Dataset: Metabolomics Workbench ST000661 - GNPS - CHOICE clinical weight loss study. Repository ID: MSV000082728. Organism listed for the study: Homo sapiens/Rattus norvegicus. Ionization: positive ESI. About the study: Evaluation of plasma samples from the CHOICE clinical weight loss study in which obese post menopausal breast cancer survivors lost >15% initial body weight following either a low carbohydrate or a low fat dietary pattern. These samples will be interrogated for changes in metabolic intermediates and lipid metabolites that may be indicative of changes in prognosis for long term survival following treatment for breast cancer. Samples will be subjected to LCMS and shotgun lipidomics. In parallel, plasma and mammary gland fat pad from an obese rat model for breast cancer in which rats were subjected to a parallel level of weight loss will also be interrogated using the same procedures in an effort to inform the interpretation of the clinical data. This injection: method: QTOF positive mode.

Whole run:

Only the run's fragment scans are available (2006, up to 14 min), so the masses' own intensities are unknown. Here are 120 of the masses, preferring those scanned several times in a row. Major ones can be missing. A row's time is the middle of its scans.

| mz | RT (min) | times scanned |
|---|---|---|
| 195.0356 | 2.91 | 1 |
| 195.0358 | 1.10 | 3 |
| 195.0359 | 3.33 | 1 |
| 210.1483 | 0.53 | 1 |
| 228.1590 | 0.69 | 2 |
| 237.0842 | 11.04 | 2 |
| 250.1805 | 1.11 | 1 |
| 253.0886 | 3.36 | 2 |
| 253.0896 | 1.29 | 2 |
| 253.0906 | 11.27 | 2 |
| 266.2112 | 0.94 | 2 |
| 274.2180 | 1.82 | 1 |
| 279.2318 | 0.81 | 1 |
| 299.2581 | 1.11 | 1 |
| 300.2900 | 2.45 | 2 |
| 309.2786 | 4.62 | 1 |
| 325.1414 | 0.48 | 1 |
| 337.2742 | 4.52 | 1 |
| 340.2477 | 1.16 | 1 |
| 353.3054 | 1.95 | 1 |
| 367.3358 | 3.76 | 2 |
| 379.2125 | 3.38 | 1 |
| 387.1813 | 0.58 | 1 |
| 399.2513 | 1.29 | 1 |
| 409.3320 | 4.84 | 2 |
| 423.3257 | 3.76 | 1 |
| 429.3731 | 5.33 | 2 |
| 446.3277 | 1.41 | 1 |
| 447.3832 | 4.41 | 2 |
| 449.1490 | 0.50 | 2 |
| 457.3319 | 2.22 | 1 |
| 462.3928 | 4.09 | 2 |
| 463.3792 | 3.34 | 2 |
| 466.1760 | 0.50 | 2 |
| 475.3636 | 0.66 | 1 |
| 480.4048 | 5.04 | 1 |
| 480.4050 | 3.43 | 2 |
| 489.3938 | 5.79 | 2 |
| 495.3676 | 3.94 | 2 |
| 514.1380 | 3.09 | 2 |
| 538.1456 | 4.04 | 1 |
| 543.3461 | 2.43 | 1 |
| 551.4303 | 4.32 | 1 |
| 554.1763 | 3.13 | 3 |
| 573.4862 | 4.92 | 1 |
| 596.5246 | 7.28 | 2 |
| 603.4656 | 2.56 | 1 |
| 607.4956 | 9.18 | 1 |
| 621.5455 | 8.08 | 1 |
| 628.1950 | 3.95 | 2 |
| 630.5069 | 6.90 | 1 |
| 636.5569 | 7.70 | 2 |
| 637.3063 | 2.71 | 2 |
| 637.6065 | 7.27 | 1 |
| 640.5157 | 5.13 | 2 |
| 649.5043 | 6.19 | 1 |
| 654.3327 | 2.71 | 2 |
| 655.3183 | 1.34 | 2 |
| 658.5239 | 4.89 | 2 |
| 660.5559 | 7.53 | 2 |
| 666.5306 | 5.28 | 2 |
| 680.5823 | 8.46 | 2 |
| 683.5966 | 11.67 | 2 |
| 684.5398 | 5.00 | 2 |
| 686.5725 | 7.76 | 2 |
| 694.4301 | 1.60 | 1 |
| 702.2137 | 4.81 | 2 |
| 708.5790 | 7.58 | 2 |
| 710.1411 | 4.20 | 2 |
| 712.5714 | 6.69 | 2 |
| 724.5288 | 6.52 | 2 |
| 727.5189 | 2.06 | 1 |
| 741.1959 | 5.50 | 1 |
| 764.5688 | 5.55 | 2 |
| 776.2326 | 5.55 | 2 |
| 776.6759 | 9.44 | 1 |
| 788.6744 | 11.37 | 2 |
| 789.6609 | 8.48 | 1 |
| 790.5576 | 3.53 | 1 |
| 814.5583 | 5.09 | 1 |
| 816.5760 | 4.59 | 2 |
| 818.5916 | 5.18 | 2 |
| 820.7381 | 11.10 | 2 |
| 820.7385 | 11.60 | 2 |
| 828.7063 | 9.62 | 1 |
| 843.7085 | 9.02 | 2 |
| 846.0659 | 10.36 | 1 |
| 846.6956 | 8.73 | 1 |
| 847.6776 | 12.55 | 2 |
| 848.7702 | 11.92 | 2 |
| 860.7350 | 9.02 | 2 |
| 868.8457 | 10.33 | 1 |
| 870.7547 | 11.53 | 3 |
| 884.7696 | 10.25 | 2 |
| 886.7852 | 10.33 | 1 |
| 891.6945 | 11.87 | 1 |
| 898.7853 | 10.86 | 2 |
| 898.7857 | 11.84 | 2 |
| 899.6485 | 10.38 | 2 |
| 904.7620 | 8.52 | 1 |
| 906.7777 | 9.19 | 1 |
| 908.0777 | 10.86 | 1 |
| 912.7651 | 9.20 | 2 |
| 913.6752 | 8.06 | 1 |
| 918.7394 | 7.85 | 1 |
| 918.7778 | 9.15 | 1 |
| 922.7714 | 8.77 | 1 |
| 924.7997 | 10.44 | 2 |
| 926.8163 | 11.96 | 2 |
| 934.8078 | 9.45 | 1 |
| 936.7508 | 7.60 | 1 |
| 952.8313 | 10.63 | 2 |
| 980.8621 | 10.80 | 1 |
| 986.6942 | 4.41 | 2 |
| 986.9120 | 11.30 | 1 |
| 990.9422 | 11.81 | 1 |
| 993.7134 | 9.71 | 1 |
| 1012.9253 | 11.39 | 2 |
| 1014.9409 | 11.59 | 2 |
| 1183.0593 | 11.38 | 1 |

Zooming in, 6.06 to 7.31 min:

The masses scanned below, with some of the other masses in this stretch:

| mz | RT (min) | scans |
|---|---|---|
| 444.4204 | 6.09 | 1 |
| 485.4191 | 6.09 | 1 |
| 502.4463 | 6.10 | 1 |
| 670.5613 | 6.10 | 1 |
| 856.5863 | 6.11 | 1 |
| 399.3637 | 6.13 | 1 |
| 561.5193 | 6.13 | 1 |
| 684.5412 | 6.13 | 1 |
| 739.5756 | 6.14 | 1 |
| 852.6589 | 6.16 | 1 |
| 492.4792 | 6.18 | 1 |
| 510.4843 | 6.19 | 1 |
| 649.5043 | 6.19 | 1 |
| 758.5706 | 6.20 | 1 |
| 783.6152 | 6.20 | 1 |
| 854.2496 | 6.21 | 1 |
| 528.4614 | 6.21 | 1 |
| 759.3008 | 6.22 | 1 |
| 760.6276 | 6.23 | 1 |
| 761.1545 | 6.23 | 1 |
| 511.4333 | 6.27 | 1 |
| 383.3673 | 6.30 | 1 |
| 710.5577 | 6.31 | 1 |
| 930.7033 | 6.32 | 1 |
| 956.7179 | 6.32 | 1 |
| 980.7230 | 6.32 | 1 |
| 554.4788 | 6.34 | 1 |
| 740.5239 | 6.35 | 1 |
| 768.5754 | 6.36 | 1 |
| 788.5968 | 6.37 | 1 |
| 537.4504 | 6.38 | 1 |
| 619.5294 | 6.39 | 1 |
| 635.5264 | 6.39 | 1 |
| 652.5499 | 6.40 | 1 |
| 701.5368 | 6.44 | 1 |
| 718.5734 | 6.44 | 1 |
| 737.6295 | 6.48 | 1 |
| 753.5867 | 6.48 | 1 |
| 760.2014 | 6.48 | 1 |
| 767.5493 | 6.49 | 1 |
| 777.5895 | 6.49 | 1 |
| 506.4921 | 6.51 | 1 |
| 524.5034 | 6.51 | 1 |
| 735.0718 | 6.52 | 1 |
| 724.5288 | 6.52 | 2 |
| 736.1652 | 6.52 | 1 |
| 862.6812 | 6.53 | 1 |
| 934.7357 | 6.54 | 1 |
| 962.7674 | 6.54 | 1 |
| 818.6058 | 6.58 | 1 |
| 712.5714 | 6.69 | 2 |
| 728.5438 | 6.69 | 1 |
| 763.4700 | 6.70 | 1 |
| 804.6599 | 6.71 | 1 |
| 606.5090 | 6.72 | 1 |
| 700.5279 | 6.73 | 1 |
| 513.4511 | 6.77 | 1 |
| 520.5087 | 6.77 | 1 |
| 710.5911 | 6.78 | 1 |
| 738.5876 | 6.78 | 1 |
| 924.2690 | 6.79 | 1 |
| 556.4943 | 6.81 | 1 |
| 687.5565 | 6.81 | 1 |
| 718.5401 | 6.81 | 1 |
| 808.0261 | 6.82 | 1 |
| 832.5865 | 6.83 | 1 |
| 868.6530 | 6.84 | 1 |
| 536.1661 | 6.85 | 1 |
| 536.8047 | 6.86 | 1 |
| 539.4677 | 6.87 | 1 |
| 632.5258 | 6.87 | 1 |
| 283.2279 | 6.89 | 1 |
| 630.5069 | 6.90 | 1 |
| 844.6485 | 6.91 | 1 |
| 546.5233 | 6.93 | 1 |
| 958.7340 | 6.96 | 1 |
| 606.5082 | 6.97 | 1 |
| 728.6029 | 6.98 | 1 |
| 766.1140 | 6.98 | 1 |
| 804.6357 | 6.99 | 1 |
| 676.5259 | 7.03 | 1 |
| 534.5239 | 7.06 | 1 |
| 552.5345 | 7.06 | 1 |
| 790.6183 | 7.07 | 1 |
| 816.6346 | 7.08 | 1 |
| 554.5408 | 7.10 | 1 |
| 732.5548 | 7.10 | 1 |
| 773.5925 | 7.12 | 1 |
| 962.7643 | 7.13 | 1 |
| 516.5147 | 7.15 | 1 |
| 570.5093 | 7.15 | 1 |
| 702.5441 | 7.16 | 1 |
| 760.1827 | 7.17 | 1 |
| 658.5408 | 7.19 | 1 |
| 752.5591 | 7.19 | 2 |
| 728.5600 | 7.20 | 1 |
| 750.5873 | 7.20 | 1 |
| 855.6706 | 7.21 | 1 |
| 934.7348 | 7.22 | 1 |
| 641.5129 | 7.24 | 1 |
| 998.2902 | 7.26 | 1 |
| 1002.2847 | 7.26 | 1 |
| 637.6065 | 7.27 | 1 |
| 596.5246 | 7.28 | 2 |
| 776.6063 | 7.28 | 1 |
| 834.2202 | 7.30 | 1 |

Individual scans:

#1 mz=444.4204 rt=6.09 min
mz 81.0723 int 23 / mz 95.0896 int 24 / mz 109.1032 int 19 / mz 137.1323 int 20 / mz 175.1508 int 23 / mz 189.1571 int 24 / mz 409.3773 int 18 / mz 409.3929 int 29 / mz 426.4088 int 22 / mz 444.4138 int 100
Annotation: By mass alone: 137.1323 C10H17+. No confident formula. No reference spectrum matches.

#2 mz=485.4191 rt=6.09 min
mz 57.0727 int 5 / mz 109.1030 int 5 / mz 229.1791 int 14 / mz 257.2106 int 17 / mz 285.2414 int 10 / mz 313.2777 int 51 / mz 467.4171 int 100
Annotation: Ion formula C29H57O5+; adduct and structure open. This ion alone may not settle the call. Much of the strong signal is not assigned to this ion.

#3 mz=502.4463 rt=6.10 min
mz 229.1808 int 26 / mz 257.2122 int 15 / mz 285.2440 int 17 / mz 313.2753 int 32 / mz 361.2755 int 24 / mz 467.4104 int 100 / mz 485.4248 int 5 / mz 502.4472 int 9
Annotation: DG 26:0, C29H56O5, [M+NH4]+; diacylglycerol by its class-specific fragments.
Peaks:
502.4472 precursor
467.4104 C29H55O4+ (H2O + NH3 lost)
313.2753 C19H37O3+
285.2440 C17H33O3+
257.2122 C15H29O3+
229.1808 C13H25O3+

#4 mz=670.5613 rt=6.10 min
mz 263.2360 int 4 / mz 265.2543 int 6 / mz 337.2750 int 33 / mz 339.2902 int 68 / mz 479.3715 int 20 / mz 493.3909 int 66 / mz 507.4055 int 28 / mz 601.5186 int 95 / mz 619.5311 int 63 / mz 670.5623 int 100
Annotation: Ion formula C39H76NO7+; adduct and structure open.

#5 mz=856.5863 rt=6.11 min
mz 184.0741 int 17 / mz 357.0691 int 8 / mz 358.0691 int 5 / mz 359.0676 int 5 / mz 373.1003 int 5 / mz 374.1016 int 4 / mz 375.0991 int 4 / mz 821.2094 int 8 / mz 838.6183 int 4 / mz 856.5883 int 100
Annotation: Level 3: PC 42:9 | C50H82NO8P | [M+H]+. Sum composition; the individual chains are not resolved.
Peaks:
856.5883 precursor
375.0991 C19H20O6P+
359.0676 C18H16O6P+
358.0691 C14H17NO8P+
184.0741 C5H15NO4P+

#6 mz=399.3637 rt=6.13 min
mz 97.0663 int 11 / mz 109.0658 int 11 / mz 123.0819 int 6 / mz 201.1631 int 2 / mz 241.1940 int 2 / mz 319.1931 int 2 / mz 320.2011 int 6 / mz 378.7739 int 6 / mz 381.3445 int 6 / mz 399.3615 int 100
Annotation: Ion formula probably C28H47O+. This scan alone may not settle the call.

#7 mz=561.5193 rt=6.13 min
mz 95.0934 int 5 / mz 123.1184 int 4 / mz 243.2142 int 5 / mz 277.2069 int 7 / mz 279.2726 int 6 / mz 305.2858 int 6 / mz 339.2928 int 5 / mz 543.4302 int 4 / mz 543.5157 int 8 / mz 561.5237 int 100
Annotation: No confident formula. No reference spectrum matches.

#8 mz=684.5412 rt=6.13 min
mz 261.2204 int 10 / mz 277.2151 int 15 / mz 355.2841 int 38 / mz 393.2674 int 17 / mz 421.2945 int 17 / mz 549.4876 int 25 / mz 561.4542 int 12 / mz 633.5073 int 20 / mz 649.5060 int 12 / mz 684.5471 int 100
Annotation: Mass differences fit H2O + NH3 to 649.5060. No confident formula. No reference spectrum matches.

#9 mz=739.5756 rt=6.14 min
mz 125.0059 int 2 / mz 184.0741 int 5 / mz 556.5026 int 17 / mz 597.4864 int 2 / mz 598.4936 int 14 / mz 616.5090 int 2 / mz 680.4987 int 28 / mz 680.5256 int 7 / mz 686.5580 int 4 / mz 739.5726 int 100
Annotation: Ion formula probably C40H81N2NaO6P+. This scan alone may not settle the call.
Peaks:
739.5726 precursor
680.4987 C37H72NNaO6P+ (C3H9N lost)
598.4936 C33H70NNaO4P+

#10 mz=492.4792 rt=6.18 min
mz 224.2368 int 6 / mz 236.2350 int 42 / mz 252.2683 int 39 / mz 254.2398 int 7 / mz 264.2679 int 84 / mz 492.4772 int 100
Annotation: Ion formula probably C32H62NO2+. This scan alone may not settle the call.
Peaks:
492.4772 precursor
264.2679 C18H34N+
252.2683 C17H34N+
224.2368 C15H30N+

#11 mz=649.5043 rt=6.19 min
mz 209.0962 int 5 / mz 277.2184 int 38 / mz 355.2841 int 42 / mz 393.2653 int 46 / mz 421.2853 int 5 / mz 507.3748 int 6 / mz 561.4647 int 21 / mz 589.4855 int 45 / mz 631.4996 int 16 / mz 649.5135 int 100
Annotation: Mass differences fit C2H4O2 to 589.4855. No confident formula. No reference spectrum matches.

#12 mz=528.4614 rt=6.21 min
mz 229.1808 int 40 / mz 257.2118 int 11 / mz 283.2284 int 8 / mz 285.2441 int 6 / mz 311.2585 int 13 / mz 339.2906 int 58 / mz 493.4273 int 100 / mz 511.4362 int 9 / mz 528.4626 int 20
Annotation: [M+NH4]+ of DG 10:0_18:1, C31H58O5 (rule-based lipid annotation). Chain lengths come from the fragments; sn-positions and double-bond positions are open.
Peaks:
528.4626 precursor
511.4362 C31H59O5+ (NH3 lost)
493.4273 C31H57O4+ (H2O + NH3 lost)
339.2906 C21H39O3+
311.2585 C19H35O3+
285.2441 C17H33O3+
283.2284 C17H31O3+
257.2118 C15H29O3+
229.1808 C13H25O3+

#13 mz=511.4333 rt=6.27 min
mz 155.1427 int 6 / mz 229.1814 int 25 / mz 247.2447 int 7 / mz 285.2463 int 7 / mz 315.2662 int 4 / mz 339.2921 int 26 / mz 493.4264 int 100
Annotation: Appears at about the same time as scan 12, and together they fit one molecule, C31H58O5, as [M+NH4]+ there and [M+H]+ here. That would make the ion C31H59O5+.
Peaks:
493.4264 C31H57O4+ (H2O lost)
339.2921 C21H39O3+
229.1814 C13H25O3+
155.1427 C10H19O+

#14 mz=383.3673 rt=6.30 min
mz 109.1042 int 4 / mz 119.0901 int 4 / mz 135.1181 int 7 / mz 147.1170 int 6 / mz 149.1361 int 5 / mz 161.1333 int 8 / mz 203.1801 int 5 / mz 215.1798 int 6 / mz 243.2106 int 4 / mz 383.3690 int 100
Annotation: Ion formula C28H47+; adduct and structure open. This scan alone may not settle the call.

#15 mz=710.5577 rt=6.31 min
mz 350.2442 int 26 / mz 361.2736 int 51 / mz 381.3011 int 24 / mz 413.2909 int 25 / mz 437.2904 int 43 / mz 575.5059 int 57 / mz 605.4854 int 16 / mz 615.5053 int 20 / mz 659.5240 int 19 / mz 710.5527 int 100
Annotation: Ranked ion formulas (unconfirmed): C41H76NO8+ 0.75. The first would be C41H75NO8 as [M+H]+. Assuming C41H76NO8+: peaks explained: 575.5059 C37H67O4+, 437.2904 C25H41O6+, 413.2909 C23H41O6+, 381.3011 C23H41O4+, 361.2736 C23H37O3+. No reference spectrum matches.

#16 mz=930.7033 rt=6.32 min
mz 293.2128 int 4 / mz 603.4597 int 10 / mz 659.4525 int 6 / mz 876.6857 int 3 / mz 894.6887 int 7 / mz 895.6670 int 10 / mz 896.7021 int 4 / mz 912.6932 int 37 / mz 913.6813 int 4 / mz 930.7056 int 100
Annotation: Mass differences fit NH3 to 913.6813, H2O to 912.6932, H2O + NH3 to 895.6670, 2 H2O to 894.6887. No confident formula. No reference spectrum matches.

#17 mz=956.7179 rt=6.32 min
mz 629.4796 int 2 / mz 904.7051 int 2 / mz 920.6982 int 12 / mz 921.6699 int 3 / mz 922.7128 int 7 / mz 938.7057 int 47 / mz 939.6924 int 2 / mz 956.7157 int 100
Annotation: Ion formula probably C57H98NO10+.
Peaks:
956.7157 precursor
939.6924 C57H95O10+ (NH3 lost)
938.7057 C57H96NO9+ (H2O lost)
920.6982 C57H94NO8+ (2 H2O lost)
629.4796 C39H65O6+
Ranked candidates for C57H97NO10 [M+H]+:
0.24 CCC=CCCC=CCCC=CC(O)C(COC1OC(CO)C(O)C(O)C1O)NC(=O)CCCCCCCCC=CC=CCCCCCOC(=O)CCCCCCCC=CCC=CCCCCC
0.04 CC=CCCC=CCCC=CC(O)C(COC1OC(CO)C(O)C(O)C1O)NC(=O)CCC=CCC=CCCCCCCCCOC(=O)CCCCCCCCCC=CCC=CCCCCCC
0.04 CCC=CCCC=CCCC=CC(O)C(COC1OC(CO)C(O)C(O)C1O)NC(=O)CCC=CCC=CCCCCCCCCOC(=O)CCCCCCCCCC=CCC=CCCCCC
0.68 not listed

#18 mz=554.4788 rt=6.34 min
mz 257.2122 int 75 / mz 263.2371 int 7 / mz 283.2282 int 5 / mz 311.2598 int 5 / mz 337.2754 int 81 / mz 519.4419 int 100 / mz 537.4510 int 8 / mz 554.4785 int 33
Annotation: Fragments are those of a diacylglycerol. Mass fits DG 12:0_18:2, C33H60O5, as [M+NH4]+. Double-bond positions are not determined.
Peaks:
554.4785 precursor
537.4510 C33H61O5+ (NH3 lost)
519.4419 C33H59O4+ (H2O + NH3 lost)
337.2754 C21H37O3+
311.2598 C19H35O3+
283.2282 C17H31O3+
263.2371 C18H31O+
257.2122 C15H29O3+

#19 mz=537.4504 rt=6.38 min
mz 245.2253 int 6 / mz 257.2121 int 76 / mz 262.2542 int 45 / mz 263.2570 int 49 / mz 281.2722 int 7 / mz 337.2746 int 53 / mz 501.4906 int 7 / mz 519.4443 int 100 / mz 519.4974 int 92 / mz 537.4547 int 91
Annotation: Appears at about the same time as scan 18, and the two masses fit one molecule, C33H60O5, as [M+NH4]+ there and [M+H]+ here. So this ion is probably C33H61O5+.
Peaks:
537.4547 precursor
519.4443 C33H59O4+ (H2O lost)
337.2746 C21H37O3+
257.2121 C15H29O3+

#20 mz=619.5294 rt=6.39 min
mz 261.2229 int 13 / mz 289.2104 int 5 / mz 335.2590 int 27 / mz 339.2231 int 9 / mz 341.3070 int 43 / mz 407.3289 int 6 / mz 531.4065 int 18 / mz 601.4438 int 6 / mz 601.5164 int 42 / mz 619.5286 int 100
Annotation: Likely formula C39H70O5 ([M+H]+, ion C39H71O5+).

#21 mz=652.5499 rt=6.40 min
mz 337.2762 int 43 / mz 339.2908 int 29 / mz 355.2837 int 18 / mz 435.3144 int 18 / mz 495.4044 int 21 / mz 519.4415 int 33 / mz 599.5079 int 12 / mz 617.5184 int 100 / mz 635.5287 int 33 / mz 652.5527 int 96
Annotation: [M+NH4]+ of TG 36:2, C39H70O6 (rule-based lipid annotation).
Peaks:
652.5527 precursor
635.5287 C39H71O6+ (NH3 lost)
617.5184 C39H69O5+ (H2O + NH3 lost)
599.5079 C39H67O4+ (2 H2O + NH3 lost)
519.4415 C33H59O4+
495.4044 C30H55O5+
355.2837 C21H39O4+
339.2908 C21H39O3+
337.2762 C21H37O3+

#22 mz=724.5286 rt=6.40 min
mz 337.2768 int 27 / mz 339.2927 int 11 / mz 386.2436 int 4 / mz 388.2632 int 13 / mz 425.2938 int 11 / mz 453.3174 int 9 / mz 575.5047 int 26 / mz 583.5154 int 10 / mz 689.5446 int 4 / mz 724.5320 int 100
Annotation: Likely formula C41H74NO7P ([M+H]+, ion C41H75NO7P+). Class: Glycerophospholipids. This scan alone may not settle the call.
Peaks:
724.5320 precursor
575.5047 C37H67O4+
339.2927 C24H37N+•

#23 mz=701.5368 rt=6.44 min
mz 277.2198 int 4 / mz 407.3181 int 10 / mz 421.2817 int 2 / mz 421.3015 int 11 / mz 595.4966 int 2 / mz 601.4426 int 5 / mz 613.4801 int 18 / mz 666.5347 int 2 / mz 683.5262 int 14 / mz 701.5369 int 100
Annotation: Ion formula probably C43H73O7+. This scan alone may not settle the call.

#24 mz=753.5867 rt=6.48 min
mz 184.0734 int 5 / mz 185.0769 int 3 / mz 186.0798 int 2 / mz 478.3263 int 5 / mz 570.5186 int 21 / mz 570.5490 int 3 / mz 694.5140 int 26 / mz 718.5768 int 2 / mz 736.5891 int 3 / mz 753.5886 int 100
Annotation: Probably SM 36:1;O2, C41H83N2O6P, as [M+Na]+.
Peaks:
753.5886 precursor
694.5140 C38H74NNaO6P+ (C3H9N lost)
478.3263 C22H50NNaO6P+

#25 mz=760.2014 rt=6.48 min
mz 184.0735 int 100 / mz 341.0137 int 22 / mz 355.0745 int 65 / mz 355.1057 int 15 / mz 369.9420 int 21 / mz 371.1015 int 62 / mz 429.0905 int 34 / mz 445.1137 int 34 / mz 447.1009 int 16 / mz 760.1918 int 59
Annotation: Reads as siloxane background ion.

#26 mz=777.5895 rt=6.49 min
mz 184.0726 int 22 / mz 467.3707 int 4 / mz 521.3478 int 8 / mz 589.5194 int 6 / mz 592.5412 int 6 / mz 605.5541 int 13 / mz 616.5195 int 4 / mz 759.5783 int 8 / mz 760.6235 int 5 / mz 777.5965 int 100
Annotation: Ion formula probably C45H82N2O6P+.

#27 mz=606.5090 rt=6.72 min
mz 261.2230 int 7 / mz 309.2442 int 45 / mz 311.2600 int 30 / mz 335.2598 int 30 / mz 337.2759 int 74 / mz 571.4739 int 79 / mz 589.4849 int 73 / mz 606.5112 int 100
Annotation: [M+NH4]+ of DG 34:4, C37H64O5 (rule-based lipid annotation).
Peaks:
606.5112 precursor
589.4849 C37H65O5+ (NH3 lost)
571.4739 C37H63O4+ (H2O + NH3 lost)
337.2759 C21H37O3+
335.2598 C21H35O3+
311.2600 C19H35O3+
309.2442 C19H33O3+
261.2230 C18H29O+

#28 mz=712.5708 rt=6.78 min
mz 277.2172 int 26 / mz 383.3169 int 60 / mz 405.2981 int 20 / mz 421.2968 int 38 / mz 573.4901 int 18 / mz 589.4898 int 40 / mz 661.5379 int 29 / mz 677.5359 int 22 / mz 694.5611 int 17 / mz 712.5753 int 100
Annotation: Mass differences fit H2O to 694.5611, H2O + NH3 to 677.5359. No confident formula. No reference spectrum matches.

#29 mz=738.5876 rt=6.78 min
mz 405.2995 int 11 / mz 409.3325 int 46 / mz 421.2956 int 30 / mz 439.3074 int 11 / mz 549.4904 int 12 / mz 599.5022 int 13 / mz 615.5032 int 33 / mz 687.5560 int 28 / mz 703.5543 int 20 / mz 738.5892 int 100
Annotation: Mass differences fit H2O + NH3 to 703.5543. No confident formula. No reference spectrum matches.

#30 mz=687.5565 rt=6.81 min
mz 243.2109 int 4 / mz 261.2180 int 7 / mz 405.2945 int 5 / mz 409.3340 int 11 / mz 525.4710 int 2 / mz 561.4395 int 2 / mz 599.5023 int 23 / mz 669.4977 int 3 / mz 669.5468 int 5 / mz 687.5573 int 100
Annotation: Ion formula probably C43H75O6+.
Peaks:
687.5573 precursor
669.5468 C43H73O5+ (H2O lost)
599.5023 C39H67O4+ (C4H8O2 lost)
525.4710 C36H61O2+
409.3340 C25H45O4+
243.2109 C18H27+

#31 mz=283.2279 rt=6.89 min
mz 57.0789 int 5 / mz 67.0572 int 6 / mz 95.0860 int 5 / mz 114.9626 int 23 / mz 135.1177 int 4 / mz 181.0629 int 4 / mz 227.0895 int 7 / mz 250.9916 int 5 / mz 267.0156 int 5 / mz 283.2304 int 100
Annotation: By mass alone: 135.1177 C10H15+, 95.0860 C7H11+. No confident formula. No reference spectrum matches.

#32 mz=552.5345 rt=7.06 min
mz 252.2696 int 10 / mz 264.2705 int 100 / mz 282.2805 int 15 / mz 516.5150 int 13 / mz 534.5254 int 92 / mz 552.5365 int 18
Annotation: Lipid: Cer 18:1;O2/17:0 (C35H69NO3, [M+H]+).
Peaks:
552.5365 precursor
534.5254 C35H68NO2+ (H2O lost)
516.5150 C35H66NO+ (2 H2O lost)
282.2805 C18H36NO+
264.2705 C18H34N+
252.2696 C17H34N+

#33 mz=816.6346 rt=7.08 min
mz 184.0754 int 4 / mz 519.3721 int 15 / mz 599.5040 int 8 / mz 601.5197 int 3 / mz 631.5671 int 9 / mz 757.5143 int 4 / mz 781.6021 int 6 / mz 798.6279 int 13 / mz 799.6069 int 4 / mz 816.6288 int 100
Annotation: Mass differences fit H2O to 798.6279, H2O + NH3 to 781.6021. No confident formula. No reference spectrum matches.

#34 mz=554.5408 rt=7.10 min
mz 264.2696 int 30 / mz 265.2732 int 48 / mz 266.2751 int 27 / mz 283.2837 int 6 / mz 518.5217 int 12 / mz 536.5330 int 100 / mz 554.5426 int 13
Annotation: Ion formula C35H70NO3+; adduct and structure open. The selected precursor is its M+2 isotope peak.

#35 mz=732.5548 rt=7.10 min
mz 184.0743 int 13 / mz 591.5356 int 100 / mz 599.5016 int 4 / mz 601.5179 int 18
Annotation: Ion formula C40H79NO8P+; adduct and structure open.
Peaks:
601.5179 C39H69O4+
591.5356 C38H71O4+
184.0743 C5H15NO4P+

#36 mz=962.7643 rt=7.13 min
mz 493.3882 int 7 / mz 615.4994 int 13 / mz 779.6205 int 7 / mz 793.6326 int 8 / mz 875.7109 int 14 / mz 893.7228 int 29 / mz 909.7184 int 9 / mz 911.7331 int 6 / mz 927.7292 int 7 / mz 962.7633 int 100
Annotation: Mass differences fit H2O + NH3 to 927.7292. No confident formula. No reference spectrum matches.

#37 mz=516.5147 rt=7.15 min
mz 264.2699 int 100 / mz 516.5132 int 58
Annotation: Elutes with scan 32, and the two masses fit one molecule, C35H69NO3, as [M+H]+ there and [M+H-2H2O]+ here. That would make the ion C35H66NO+.
Peaks:
516.5132 precursor
264.2699 C18H34N+

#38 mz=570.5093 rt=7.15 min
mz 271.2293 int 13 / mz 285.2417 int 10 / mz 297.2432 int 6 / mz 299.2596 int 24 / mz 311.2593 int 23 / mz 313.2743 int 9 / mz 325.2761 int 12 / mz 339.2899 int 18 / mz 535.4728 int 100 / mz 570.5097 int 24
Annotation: Level 3: DG 31:1 | C34H64O5 | [M+NH4]+.
Peaks:
570.5097 precursor
535.4728 C34H63O4+ (H2O + NH3 lost)
339.2899 C21H39O3+
325.2761 C20H37O3+
313.2743 C19H37O3+
311.2593 C19H35O3+
299.2596 C18H35O3+
297.2432 C18H33O3+
285.2417 C17H33O3+
271.2293 C19H29N+•

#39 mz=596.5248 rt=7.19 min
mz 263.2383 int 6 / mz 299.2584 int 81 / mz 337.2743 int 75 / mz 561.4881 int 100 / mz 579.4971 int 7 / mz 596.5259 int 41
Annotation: [M+NH4]+ of DG 15:0_18:2, C36H66O5 (rule-based lipid annotation).
Peaks:
596.5259 precursor
579.4971 C36H67O5+ (NH3 lost)
561.4881 C36H65O4+ (H2O + NH3 lost)
337.2743 C21H37O3+
299.2584 C18H35O3+
263.2383 C18H31O+

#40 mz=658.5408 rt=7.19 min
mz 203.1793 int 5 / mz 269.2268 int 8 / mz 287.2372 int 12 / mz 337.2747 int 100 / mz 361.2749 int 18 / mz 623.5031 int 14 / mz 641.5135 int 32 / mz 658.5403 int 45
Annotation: DG 18:2_20:4, C41H68O5, [M+NH4]+; diacylglycerol by its class-specific fragments.
Peaks:
658.5403 precursor
641.5135 C41H69O5+ (NH3 lost)
623.5031 C41H67O4+ (H2O + NH3 lost)
361.2749 C23H37O3+
337.2747 C21H37O3+
287.2372 C20H31O+
269.2268 C20H29+
203.1793 C15H23+

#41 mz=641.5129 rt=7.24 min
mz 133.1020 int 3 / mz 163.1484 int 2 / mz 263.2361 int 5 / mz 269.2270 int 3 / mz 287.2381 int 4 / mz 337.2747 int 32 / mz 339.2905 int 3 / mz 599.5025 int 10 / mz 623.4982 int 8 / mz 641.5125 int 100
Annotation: Elutes with scan 40, and the two masses fit one molecule, C41H68O5, as [M+NH4]+ there and [M+H]+ here. That would make the ion C41H69O5+.
Peaks:
641.5125 precursor
599.5025 C39H67O4+ (C2H2O lost)
339.2905 C21H39O3+
337.2747 C21H37O3+
287.2381 C20H31O+
269.2270 C20H29+
163.1484 C12H19+
133.1020 C10H13+

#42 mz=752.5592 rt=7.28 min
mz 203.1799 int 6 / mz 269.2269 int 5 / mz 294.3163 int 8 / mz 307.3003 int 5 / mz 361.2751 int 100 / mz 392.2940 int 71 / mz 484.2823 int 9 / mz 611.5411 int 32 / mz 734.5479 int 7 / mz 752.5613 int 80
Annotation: [M+H]+ of PE O-38:5, C43H78NO7P.
Peaks:
752.5613 precursor
734.5479 C43H77NO6P+ (H2O lost)
611.5411 C41H71O3+
484.2823 C25H43NO6P+
361.2751 C23H37O3+
307.3003 C21H39O+
294.3163 C20H40N+
269.2269 C20H29+
203.1799 C15H23+

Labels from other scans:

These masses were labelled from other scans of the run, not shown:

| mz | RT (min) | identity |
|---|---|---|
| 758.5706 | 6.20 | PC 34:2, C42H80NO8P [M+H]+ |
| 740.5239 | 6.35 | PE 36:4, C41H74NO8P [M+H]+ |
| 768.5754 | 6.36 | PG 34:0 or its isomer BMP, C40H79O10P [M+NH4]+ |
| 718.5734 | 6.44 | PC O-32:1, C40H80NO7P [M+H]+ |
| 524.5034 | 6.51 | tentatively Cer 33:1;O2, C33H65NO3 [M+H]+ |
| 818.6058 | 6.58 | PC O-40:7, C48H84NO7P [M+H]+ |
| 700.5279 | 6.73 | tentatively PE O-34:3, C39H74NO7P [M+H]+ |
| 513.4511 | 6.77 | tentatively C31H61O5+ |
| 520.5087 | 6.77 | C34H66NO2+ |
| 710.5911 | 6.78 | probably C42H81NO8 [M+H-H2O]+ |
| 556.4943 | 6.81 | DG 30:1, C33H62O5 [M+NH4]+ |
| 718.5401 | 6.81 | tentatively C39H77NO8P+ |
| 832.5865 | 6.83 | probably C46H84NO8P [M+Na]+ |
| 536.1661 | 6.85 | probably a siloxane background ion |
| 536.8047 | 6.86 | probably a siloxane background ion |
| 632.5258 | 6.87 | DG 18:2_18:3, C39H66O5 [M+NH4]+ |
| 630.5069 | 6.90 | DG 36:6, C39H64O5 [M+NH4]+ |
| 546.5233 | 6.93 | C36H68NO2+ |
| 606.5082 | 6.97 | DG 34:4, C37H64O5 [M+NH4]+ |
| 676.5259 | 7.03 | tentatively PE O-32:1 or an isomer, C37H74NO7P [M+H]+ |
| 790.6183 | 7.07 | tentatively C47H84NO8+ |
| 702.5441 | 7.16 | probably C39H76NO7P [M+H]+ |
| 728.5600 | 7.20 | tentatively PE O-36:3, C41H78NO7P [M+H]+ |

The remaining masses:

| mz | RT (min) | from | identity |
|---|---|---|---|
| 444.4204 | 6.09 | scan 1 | not assigned |
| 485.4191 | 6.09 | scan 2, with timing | probably [M+H]+ of the molecule that gives 502.4463 (DG 26:0) |
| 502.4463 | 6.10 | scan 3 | DG 26:0, C29H56O5 [M+NH4]+ |
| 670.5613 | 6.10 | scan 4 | probably C39H76NO7+ |
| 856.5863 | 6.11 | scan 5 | PC 42:9, C50H82NO8P [M+H]+ |
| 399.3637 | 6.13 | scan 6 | tentatively C28H47O+ |
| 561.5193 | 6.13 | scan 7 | not assigned |
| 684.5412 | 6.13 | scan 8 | not assigned |
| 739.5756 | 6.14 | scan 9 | tentatively C40H81N2NaO6P+ |
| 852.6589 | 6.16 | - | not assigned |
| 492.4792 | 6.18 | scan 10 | tentatively C32H62NO2+ |
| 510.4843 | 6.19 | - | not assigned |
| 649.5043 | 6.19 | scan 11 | not assigned |
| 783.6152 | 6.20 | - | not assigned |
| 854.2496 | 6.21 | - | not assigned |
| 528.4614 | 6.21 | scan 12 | DG 10:0_18:1, C31H58O5 [M+NH4]+ |
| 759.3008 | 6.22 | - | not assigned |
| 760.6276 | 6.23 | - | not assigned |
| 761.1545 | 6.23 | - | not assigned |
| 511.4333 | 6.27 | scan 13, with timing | probably [M+H]+ of the molecule that gives 528.4614 (DG 10:0_18:1) |
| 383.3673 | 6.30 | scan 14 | probably C28H47+ |
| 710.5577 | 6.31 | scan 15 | not assigned |
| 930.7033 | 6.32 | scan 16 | not assigned |
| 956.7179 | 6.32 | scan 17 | tentatively C57H98NO10+ |
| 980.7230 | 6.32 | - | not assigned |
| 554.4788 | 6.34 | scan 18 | DG 12:0_18:2, C33H60O5 [M+NH4]+ |
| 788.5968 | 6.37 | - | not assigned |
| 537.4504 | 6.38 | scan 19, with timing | probably [M+H]+ of the molecule that gives 554.4788 (DG 12:0_18:2) |
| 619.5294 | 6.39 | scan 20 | probably C39H70O5 [M+H]+ |
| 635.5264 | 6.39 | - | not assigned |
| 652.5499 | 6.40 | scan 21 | TG 36:2, C39H70O6 [M+NH4]+ |
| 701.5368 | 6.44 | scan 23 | tentatively C43H73O7+ |
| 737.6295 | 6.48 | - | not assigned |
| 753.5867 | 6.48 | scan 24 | likely SM 36:1;O2, C41H83N2O6P [M+Na]+ |
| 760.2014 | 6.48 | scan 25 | probably a siloxane background ion |
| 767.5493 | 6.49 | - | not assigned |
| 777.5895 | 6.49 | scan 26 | tentatively C45H82N2O6P+ |
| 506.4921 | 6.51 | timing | probably [M+H-H2O]+ of the molecule that gives 524.5034 (tentatively Cer 33:1;O2) |
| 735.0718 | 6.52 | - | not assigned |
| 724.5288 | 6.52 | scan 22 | probably C41H74NO7P [M+H]+ |
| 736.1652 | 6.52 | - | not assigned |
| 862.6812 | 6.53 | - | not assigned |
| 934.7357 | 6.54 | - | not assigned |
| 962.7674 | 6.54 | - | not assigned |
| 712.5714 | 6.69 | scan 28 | not assigned |
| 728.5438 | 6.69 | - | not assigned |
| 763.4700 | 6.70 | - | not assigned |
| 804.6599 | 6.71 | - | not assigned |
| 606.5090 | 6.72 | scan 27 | DG 34:4, C37H64O5 [M+NH4]+ |
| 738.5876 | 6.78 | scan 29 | not assigned |
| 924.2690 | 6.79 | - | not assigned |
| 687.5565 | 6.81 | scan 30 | tentatively C43H75O6+ |
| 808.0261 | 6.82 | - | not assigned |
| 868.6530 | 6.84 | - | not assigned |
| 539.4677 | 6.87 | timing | probably [M+H]+ of the molecule that gives 556.4943 (DG 30:1) |
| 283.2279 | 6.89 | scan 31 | not assigned |
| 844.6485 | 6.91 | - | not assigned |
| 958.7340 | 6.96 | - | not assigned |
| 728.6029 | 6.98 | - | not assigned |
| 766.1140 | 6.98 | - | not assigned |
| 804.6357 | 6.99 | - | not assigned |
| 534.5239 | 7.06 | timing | probably [M+H-H2O]+ of the molecule that gives 552.5345 (Cer 18:1;O2/17:0) |
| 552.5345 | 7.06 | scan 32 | Cer 18:1;O2/17:0, C35H69NO3 [M+H]+ |
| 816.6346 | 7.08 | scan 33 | not assigned |
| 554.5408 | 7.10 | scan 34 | perhaps an isotope peak of C35H70NO3+ |
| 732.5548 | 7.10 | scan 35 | C40H79NO8P+ |
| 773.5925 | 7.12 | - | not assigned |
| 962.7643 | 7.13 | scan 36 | not assigned |
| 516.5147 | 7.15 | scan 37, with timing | probably [M+H-2H2O]+ of the molecule that gives 552.5345 (Cer 18:1;O2/17:0) |
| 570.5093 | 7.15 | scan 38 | DG 31:1, C34H64O5 [M+NH4]+ |
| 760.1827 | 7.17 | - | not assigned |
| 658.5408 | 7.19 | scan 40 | DG 18:2_20:4, C41H68O5 [M+NH4]+ |
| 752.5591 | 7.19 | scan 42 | PE O-38:5, C43H78NO7P [M+H]+ |
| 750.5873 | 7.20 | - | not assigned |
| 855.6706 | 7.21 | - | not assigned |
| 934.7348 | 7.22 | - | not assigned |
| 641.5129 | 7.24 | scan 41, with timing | probably [M+H]+ of the molecule that gives 658.5408 (DG 18:2_20:4) |
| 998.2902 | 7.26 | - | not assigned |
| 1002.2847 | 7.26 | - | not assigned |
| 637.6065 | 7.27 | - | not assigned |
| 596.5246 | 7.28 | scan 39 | DG 15:0_18:2, C36H66O5 [M+NH4]+ |
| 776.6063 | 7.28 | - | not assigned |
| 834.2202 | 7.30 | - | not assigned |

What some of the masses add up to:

- At 6.10 min, 2 masses probably come from one molecule, DG 26:0 (C29H56O5): 502.4463 [M+NH4]+ and 485.4191 [M+H]+.
- At 6.21 min, 2 masses probably come from one molecule, DG 10:0_18:1 (C31H58O5): 528.4614 [M+NH4]+ and 511.4333 [M+H]+.
- At 6.34 min, 2 masses probably come from one molecule, DG 12:0_18:2 (C33H60O5): 554.4788 [M+NH4]+ and 537.4504 [M+H]+.
- At 6.51 min, 2 masses probably come from one molecule, tentatively Cer 33:1;O2 (C33H65NO3): 524.5034 [M+H]+ and 506.4921 [M+H-H2O]+.
- At 6.81 min, 2 masses probably come from one molecule, DG 30:1 (C33H62O5): 556.4943 [M+NH4]+ and 539.4677 [M+H]+.
- At 7.06 min, 3 masses probably come from one molecule, Cer 18:1;O2/17:0 (C35H69NO3): 552.5345 [M+H]+, 534.5239 [M+H-H2O]+ and 516.5147 [M+H-2H2O]+.
- At 7.19 min, 2 masses probably come from one molecule, DG 18:2_20:4 (C41H68O5): 658.5408 [M+NH4]+ and 641.5129 [M+H]+.